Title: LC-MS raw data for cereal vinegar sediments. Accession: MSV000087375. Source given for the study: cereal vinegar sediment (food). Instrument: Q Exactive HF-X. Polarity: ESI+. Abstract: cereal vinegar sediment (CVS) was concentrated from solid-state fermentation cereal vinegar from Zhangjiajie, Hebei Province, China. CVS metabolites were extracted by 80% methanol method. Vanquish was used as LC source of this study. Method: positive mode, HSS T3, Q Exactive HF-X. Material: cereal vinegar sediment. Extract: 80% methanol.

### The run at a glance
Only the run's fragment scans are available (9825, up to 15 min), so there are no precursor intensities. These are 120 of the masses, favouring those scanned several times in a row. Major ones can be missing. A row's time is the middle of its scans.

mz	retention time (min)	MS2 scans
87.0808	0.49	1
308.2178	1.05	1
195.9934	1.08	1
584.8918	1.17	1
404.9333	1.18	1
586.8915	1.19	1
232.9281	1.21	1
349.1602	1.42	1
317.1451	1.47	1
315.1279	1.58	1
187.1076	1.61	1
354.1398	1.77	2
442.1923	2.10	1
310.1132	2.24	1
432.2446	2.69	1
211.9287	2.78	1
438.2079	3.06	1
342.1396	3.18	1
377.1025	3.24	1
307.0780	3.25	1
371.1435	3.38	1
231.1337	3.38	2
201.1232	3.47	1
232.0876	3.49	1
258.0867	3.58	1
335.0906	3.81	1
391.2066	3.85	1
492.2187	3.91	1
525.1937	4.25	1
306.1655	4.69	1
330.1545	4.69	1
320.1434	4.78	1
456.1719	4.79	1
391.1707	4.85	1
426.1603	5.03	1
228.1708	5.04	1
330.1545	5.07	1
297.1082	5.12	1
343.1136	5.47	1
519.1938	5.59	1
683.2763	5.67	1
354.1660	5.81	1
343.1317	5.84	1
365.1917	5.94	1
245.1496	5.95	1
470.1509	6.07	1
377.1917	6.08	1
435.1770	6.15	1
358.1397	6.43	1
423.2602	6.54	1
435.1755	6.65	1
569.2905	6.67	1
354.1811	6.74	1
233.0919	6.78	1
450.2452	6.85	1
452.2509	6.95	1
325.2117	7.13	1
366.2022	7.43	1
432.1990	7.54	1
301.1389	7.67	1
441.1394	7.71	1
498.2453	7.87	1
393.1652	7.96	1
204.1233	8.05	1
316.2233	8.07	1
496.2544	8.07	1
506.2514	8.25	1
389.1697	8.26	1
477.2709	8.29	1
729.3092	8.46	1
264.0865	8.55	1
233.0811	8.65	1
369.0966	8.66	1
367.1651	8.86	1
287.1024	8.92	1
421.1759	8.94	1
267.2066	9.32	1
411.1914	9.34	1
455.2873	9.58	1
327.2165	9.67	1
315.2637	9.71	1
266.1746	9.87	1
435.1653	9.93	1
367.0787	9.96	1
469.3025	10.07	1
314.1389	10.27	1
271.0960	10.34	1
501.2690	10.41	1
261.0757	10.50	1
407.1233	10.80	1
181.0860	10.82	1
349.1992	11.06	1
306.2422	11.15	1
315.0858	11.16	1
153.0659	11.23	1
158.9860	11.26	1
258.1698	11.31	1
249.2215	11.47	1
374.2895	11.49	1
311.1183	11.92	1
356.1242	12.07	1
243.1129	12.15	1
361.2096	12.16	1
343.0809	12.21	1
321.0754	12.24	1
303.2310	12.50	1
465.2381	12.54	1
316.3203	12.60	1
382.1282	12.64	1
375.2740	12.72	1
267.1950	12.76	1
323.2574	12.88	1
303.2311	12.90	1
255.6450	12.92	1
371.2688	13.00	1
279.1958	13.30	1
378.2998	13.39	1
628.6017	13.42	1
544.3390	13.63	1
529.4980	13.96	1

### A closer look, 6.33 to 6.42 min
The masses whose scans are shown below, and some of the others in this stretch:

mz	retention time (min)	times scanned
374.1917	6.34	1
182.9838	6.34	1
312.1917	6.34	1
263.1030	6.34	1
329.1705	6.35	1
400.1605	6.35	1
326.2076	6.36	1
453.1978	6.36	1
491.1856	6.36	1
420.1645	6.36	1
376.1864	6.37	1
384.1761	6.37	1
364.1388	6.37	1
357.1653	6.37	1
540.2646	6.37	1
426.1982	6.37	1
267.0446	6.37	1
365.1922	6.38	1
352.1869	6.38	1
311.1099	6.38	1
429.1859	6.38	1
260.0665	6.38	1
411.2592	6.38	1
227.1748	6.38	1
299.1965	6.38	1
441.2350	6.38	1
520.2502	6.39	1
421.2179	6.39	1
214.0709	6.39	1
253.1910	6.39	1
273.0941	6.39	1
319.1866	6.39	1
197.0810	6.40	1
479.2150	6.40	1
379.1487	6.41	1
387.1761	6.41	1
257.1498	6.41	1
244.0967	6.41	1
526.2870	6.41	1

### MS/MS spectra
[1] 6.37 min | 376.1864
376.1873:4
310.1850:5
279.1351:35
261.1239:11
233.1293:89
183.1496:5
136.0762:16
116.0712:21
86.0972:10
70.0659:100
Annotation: Tentatively Pro-Tyr-Pro, O=C(NC(Cc1ccc(O)cc1)C(=O)N1CCCC1C(=O)O)C1CCCN1 or a related isomer (C19H25N3O5, [M+H]+).
Peak formulas, by exact mass:
- 376.1873 = C19H26N3O5+ precursor
- 279.1351 = C14H19N2O4+
- 261.1239 = C14H17N2O3+
- 233.1293 = C13H17N2O2+
- 183.1496 = C10H19N2O+
- 136.0762 = C8H10NO+
- 116.0712 = C5H10NO2+
- 86.0972 = C5H12N+
- 70.0659 = C4H8N+

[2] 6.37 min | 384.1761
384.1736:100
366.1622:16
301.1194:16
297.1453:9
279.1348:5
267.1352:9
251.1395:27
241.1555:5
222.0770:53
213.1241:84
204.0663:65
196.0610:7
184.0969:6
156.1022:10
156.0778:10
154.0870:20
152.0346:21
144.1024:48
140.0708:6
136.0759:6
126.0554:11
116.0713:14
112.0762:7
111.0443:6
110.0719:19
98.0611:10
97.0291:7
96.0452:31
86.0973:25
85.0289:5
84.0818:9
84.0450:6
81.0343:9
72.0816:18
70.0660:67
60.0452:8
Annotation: Candidate ion formulas, none certain: C17H26N3O7+ 0.88. If right, neutral C17H25N3O7, [M+H]+. Assuming C17H26N3O7+: assigned product ions: 301.1194 C16H17N2O4+, 297.1453 C14H21N2O5+, 279.1348 C14H19N2O4+, 267.1352 C13H19N2O4+, 251.1395 C13H19N2O3+, 241.1555 C12H21N2O3+, 222.0770 C11H12NO4+, 213.1241 C10H17N2O3+, 204.0663 C11H10NO3+, 196.0610 C9H10NO4+, 184.0969 C9H14NO3+, 156.1022 C8H14NO2+, 156.0778 C6H10N3O2+, 154.0870 C8H12NO2+, 152.0346 C7H6NO3+, 144.1024 C7H14NO2+, 140.0708 C7H10NO2+, 136.0759 C8H10NO+, 126.0554 C6H8NO2+, 116.0713 C5H10NO2+, 112.0762 C6H10NO+, 111.0443 C6H7O2+, 110.0719 C5H8N3+, 98.0611 C5H8NO+, 97.0291 C5H5O2+, 96.0452 C5H6NO+, 86.0973 C5H12N+, 85.0289 C4H5O2+, 84.0818 C5H10N+, 84.0450 C4H6NO+, 81.0343 C5H5O+, 72.0816 C4H10N+, 70.0660 C4H8N+, 60.0452 C2H6NO+. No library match.

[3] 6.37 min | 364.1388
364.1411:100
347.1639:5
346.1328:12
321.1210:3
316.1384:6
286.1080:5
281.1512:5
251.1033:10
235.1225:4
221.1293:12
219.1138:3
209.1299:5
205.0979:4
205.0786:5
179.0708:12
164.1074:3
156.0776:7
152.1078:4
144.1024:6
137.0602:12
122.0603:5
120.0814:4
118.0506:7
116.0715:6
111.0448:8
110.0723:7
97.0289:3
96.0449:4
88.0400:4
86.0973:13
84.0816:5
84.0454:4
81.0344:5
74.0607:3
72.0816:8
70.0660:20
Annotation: Fragments with one fitting formula: 156.0776 C6H10N3O2+, 152.1078 C9H14NO+, 144.1024 C7H14NO2+, 122.0603 C7H8NO+, 120.0814 C8H10N+, 118.0506 C4H8NO3+, 116.0715 C5H10NO2+, 111.0448 C6H7O2+, 97.0289 C5H5O2+, 96.0449 C5H6NO+, 88.0400 C3H6NO2+, 86.0973 C5H12N+, 84.0816 C5H10N+, 84.0454 C4H6NO+, 81.0344 C5H5O+, 74.0607 C3H8NO+, 72.0816 C4H10N+, 70.0660 C4H8N+. No confident formula. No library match.

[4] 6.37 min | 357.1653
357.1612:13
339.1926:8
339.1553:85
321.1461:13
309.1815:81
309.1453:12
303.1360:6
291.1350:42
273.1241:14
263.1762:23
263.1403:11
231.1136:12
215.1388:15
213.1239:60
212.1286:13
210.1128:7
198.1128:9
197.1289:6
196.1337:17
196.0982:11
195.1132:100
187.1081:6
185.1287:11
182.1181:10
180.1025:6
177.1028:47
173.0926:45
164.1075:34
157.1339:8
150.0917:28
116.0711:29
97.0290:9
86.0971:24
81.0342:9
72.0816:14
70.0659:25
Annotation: The ion is C16H25N2O7+.
Peak formulas, by exact mass:
- 339.1553 = C16H23N2O6+
- 321.1461 = C16H21N2O5+
- 309.1453 = C15H21N2O5+
- 303.1360 = C16H19N2O4+
- 291.1350 = C15H19N2O4+
- 273.1241 = C15H17N2O3+
- 263.1403 = C14H19N2O3+
- 231.1136 = C13H15N2O2+
- 213.1239 = C10H17N2O3+
- 212.1286 = C11H18NO3+
- 210.1128 = C11H16NO3+
- 198.1128 = C10H16NO3+
- 197.1289 = C10H17N2O2+
- 196.1337 = C11H18NO2+
- 196.0982 = C10H14NO3+
- 195.1132 = C10H15N2O2+
- 187.1081 = C8H15N2O3+
- 185.1287 = C9H17N2O2+
- 182.1181 = C10H16NO2+
- 180.1025 = C10H14NO2+
- 177.1028 = C10H13N2O+
- 173.0926 = C7H13N2O3+
- 164.1075 = C10H14NO+
- 157.1339 = C8H17N2O+
- 150.0917 = C9H12NO+
- 116.0711 = C5H10NO2+
- 97.0290 = C5H5O2+
- 86.0971 = C5H12N+
- 81.0342 = C5H5O+
- 72.0816 = C4H10N+
- 70.0659 = C4H8N+

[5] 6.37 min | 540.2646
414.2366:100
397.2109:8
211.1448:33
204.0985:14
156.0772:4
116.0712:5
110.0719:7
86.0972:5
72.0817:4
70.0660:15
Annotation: Fragments with one fitting formula: 116.0712 C5H10NO2+, 110.0719 C5H8N3+, 86.0972 C5H12N+, 70.0660 C4H8N+. No confident formula. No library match.

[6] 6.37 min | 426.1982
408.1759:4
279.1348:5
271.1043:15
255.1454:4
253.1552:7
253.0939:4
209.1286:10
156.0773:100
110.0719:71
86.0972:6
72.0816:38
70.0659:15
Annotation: C18H28N5O7+; most likely C18H27N5O7 as [M+H]+. No structure assigned. Likely class: Polypeptides.
Peak formulas, by exact mass:
- 279.1348 = C14H19N2O4+
- 271.1043 = C10H15N4O5+
- 253.1552 = C13H21N2O3+
- 253.0939 = C10H13N4O4+
- 209.1286 = C11H17N2O2+
- 156.0773 = C6H10N3O2+
- 110.0719 = C5H8N3+
- 86.0972 = C5H12N+
- 72.0816 = C4H10N+
- 70.0659 = C4H8N+

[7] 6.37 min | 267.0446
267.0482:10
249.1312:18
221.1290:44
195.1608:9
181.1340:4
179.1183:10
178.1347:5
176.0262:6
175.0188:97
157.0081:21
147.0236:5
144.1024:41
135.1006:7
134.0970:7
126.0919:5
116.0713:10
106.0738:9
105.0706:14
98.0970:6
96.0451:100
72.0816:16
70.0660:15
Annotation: Fragments with one fitting formula: 105.0706 C8H9+, 96.0451 C5H6NO+, 70.0660 C4H8N+. No confident formula. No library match.

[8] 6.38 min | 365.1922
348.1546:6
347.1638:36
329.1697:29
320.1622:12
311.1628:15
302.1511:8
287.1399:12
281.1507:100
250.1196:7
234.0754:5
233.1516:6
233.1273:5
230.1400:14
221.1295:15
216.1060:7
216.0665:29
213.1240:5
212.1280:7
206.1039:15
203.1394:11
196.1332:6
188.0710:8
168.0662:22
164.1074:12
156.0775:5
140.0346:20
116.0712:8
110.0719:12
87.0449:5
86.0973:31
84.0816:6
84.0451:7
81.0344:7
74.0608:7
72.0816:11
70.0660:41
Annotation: Precursor loses 3 H2O to 311.1628, C6H10O5 to 203.1394. Fragments with one fitting formula: 156.0775 C6H10N3O2+, 140.0346 C6H6NO3+, 116.0712 C5H10NO2+, 110.0719 C5H8N3+, 87.0449 C4H7O2+, 86.0973 C5H12N+, 84.0816 C5H10N+, 84.0451 C4H6NO+, 81.0344 C5H5O+, 74.0608 C3H8NO+, 72.0816 C4H10N+, 70.0660 C4H8N+. No confident formula. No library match.

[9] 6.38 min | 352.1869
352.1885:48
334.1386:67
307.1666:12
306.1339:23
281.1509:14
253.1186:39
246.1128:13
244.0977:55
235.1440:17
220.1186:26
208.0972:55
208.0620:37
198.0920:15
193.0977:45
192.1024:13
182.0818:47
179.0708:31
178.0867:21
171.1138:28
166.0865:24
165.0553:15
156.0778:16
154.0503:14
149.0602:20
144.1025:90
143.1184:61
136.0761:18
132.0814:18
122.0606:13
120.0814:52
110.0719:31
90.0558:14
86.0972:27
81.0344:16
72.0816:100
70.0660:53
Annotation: Tentative composition C17H26N3O5+. A better scan would help confirm this.
Peak formulas, by exact mass:
- 352.1885 = C17H26N3O5+ precursor
- 307.1666 = C16H23N2O4+
- 306.1339 = C16H20NO5+
- 281.1509 = C14H21N2O4+
- 253.1186 = C12H17N2O4+
- 246.1128 = C14H16NO3+
- 244.0977 = C14H14NO3+
- 220.1186 = C9H18NO5+
- 208.0972 = C11H14NO3+
- 208.0620 = C10H10NO4+
- 193.0977 = C10H13N2O2+
- 192.1024 = C11H14NO2+
- 182.0818 = C9H12NO3+
- 179.0708 = C10H11O3+
- 178.0867 = C10H12NO2+
- 171.1138 = C8H15N2O2+
- 166.0865 = C9H12NO2+
- 165.0553 = C9H9O3+
- 156.0778 = C6H10N3O2+
- 154.0503 = C7H8NO3+
- 149.0602 = C9H9O2+
- 144.1025 = C7H14NO2+
- 143.1184 = C7H15N2O+
- 136.0761 = C8H10NO+
- 132.0814 = C9H10N+
- 122.0606 = C7H8NO+
- 120.0814 = C8H10N+
- 110.0719 = C5H8N3+
- 90.0558 = C3H8NO2+
- 86.0972 = C5H12N+
- 81.0344 = C5H5O+
- 72.0816 = C4H10N+
- 70.0660 = C4H8N+

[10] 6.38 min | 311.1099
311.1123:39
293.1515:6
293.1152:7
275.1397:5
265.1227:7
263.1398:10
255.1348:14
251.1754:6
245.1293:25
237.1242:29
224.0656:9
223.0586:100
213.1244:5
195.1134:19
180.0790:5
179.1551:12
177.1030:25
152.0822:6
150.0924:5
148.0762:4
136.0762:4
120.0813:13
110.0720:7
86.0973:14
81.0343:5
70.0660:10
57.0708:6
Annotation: Fragments with one fitting formula: 152.0822 C7H10N3O+, 110.0720 C5H8N3+, 86.0973 C5H12N+, 70.0660 C4H8N+, 57.0708 C4H9+. Candidate ion formulas, none certain: C11H15N6O5+ 0.29. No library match.

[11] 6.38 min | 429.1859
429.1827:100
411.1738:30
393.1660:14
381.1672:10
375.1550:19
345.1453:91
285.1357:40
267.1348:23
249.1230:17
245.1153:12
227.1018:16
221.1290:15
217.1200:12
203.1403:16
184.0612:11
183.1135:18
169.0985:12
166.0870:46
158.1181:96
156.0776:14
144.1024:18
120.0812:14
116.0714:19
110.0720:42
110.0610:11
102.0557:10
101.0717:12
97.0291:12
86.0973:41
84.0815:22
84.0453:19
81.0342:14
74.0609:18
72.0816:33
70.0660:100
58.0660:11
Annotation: Precursor loses 2 H2O to 393.1660, 3 H2O to 375.1550, C6H10O5 to 267.1348, C6H12O6 to 249.1230. Candidate ion formulas, none certain: C19H29N2O9+ 0.56. If right, neutral C19H28N2O9, [M+H]+. Assuming C19H29N2O9+: fragment formulas: 393.1660 C19H25N2O7+, 381.1672 C18H25N2O7+, 345.1453 C18H21N2O5+, 285.1357 C14H21O6+, 267.1348 C13H19N2O4+, 221.1290 C12H17N2O2+, 217.1200 C9H17N2O4+, 203.1403 C9H19N2O3+, 184.0612 C8H10NO4+, 183.1135 C9H15N2O2+, 169.0985 C8H13N2O2+, 166.0870 C9H12NO2+, 158.1181 C8H16NO2+, 144.1024 C7H14NO2+, 120.0812 C8H10N+, 116.0714 C5H10NO2+, 110.0610 C6H8NO+, 102.0557 C4H8NO2+, 101.0717 C4H9N2O+, 97.0291 C5H5O2+, 86.0973 C5H12N+, 84.0815 C5H10N+, 84.0453 C4H6NO+, 81.0342 C5H5O+, 74.0609 C3H8NO+, 72.0816 C4H10N+, 70.0660 C4H8N+, 58.0660 C3H8N+. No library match.

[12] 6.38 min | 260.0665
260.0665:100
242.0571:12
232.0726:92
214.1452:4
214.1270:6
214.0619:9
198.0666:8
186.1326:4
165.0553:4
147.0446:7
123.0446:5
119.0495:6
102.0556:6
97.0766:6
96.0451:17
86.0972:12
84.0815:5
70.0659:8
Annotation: C12H10N3O4+; most likely C12H9N3O4 as [M+H]+. No structure assigned.
Peak formulas, by exact mass:
- 260.0665 = C12H10N3O4+ precursor
- 242.0571 = C12H8N3O3+
- 232.0726 = C11H10N3O3+
- 214.0619 = C11H8N3O2+
- 198.0666 = C11H8N3O+
- 165.0553 = C9H9O3+
- 147.0446 = C9H7O2+
- 123.0446 = C7H7O2+
- 119.0495 = C8H7O+
- 96.0451 = C5H6NO+

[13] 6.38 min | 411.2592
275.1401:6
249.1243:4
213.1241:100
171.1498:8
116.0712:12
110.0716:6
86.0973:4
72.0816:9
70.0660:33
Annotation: [M+H]+ of C20H34N4O5; probably CC(C)C(N)C(=O)NC(C(=O)N1CCCC1C(=O)N1CCCC1C(=O)O)C(C)C or a near isomer.
Peak formulas, by exact mass:
- 249.1243 = C13H17N2O3+
- 213.1241 = C10H17N2O3+
- 171.1498 = C9H19N2O+
- 116.0712 = C5H10NO2+
- 110.0716 = C5H8N3+
- 86.0973 = C5H12N+
- 72.0816 = C4H10N+
- 70.0660 = C4H8N+

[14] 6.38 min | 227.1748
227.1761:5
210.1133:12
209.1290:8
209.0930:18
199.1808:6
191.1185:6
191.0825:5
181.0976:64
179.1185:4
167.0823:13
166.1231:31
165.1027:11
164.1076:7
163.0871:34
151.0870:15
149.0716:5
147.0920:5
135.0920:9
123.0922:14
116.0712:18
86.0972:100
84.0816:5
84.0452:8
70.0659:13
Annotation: Tentative composition C12H23N2O2+. May be an in-source fragment.
Peak formulas, by exact mass:
- 227.1761 = C12H23N2O2+ precursor
- 199.1808 = C11H23N2O+
- 179.1185 = C10H15N2O+
- 166.1231 = C10H16NO+
- 165.1027 = C9H13N2O+
- 164.1076 = C10H14NO+
- 147.0920 = C9H11N2+
- 123.0922 = C7H11N2+
- 116.0712 = C5H10NO2+
- 86.0972 = C5H12N+
- 84.0816 = C5H10N+
- 84.0452 = C4H6NO+
- 70.0659 = C4H8N+

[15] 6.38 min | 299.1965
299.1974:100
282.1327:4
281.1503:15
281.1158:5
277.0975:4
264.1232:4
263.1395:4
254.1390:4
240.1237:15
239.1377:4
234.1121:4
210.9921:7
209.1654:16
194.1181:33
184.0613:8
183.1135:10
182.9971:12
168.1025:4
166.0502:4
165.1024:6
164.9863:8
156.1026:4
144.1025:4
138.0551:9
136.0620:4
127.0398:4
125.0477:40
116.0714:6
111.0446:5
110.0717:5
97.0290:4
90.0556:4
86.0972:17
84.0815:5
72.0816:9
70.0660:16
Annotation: Precursor loses C2H7N to 254.1390, C3H9N to 240.1237. Fragments with one fitting formula: 156.1026 C8H14NO2+, 144.1025 C7H14NO2+, 127.0398 C6H7O3+, 116.0714 C5H10NO2+, 111.0446 C6H7O2+, 110.0717 C5H8N3+, 97.0290 C5H5O2+, 90.0556 C3H8NO2+, 86.0972 C5H12N+, 84.0815 C5H10N+, 72.0816 C4H10N+, 70.0660 C4H8N+. No confident formula. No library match.

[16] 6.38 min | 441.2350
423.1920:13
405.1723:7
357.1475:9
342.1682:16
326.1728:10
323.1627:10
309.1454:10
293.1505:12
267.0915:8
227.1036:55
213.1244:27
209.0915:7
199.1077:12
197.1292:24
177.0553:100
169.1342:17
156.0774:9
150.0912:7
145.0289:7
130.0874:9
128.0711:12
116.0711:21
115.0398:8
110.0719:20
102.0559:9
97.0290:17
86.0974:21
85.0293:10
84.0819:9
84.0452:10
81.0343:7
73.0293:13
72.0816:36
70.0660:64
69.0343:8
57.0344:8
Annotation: C20H33N4O7+; most likely C20H32N4O7 as [M+H]+. No structure assigned.
Peak formulas, by exact mass:
- 342.1682 = C15H24N3O6+
- 326.1728 = C15H24N3O5+
- 323.1627 = C16H23N2O5+
- 309.1454 = C15H21N2O5+
- 293.1505 = C15H21N2O4+
- 227.1036 = C10H15N2O4+
- 213.1244 = C10H17N2O3+
- 199.1077 = C9H15N2O3+
- 197.1292 = C10H17N2O2+
- 177.0553 = C10H9O3+
- 169.1342 = C9H17N2O+
- 156.0774 = C6H10N3O2+
- 150.0912 = C9H12NO+
- 145.0289 = C9H5O2+
- 130.0874 = C6H12NO2+
- 128.0711 = C6H10NO2+
- 116.0711 = C5H10NO2+
- 115.0398 = C5H7O3+
- 110.0719 = C5H8N3+
- 102.0559 = C4H8NO2+
- 97.0290 = C5H5O2+
- 86.0974 = C5H12N+
- 85.0293 = C4H5O2+
- 84.0819 = C5H10N+
- 84.0452 = C4H6NO+
- 81.0343 = C5H5O+
- 73.0293 = C3H5O2+
- 72.0816 = C4H10N+
- 70.0660 = C4H8N+
- 69.0343 = C4H5O+
- 57.0344 = C3H5O+

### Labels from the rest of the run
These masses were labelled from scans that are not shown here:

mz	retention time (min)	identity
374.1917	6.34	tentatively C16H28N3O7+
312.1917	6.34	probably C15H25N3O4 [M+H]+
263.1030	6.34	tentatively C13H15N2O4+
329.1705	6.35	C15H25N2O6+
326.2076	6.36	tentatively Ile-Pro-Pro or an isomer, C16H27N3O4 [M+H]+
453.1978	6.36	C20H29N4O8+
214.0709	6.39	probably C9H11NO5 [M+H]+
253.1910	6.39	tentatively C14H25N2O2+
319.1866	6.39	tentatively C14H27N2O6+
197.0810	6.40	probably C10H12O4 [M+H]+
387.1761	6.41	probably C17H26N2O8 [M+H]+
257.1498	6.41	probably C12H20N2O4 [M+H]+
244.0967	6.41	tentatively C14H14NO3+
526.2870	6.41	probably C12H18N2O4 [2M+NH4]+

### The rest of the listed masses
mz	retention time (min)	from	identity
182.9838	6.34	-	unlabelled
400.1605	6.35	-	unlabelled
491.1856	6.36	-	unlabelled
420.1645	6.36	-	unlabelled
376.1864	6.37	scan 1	tentatively Pro-Tyr-Pro or an isomer, C19H25N3O5 [M+H]+
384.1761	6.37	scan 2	unlabelled
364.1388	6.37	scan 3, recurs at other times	unlabelled (perhaps background, or a peak's tail)
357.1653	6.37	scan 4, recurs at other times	C16H25N2O7+ (perhaps background, or a peak's tail)
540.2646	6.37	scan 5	unlabelled
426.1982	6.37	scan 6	probably C18H27N5O7 [M+H]+
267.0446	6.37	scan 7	unlabelled
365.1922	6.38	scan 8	unlabelled
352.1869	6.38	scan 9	tentatively C17H26N3O5+
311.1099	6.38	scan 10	unlabelled
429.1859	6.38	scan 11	unlabelled
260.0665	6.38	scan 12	probably C12H9N3O4 [M+H]+
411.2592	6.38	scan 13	likely CC(C)C(N)C(=O)NC(C(=O)N1CCCC1C(=O)N1CCCC1C(=O)O)C(C)C or an isomer, C20H34N4O5 [M+H]+
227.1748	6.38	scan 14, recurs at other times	tentatively C12H23N2O2+ (perhaps background, or a peak's tail)
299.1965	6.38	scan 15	unlabelled
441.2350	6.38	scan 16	probably C20H32N4O7 [M+H]+
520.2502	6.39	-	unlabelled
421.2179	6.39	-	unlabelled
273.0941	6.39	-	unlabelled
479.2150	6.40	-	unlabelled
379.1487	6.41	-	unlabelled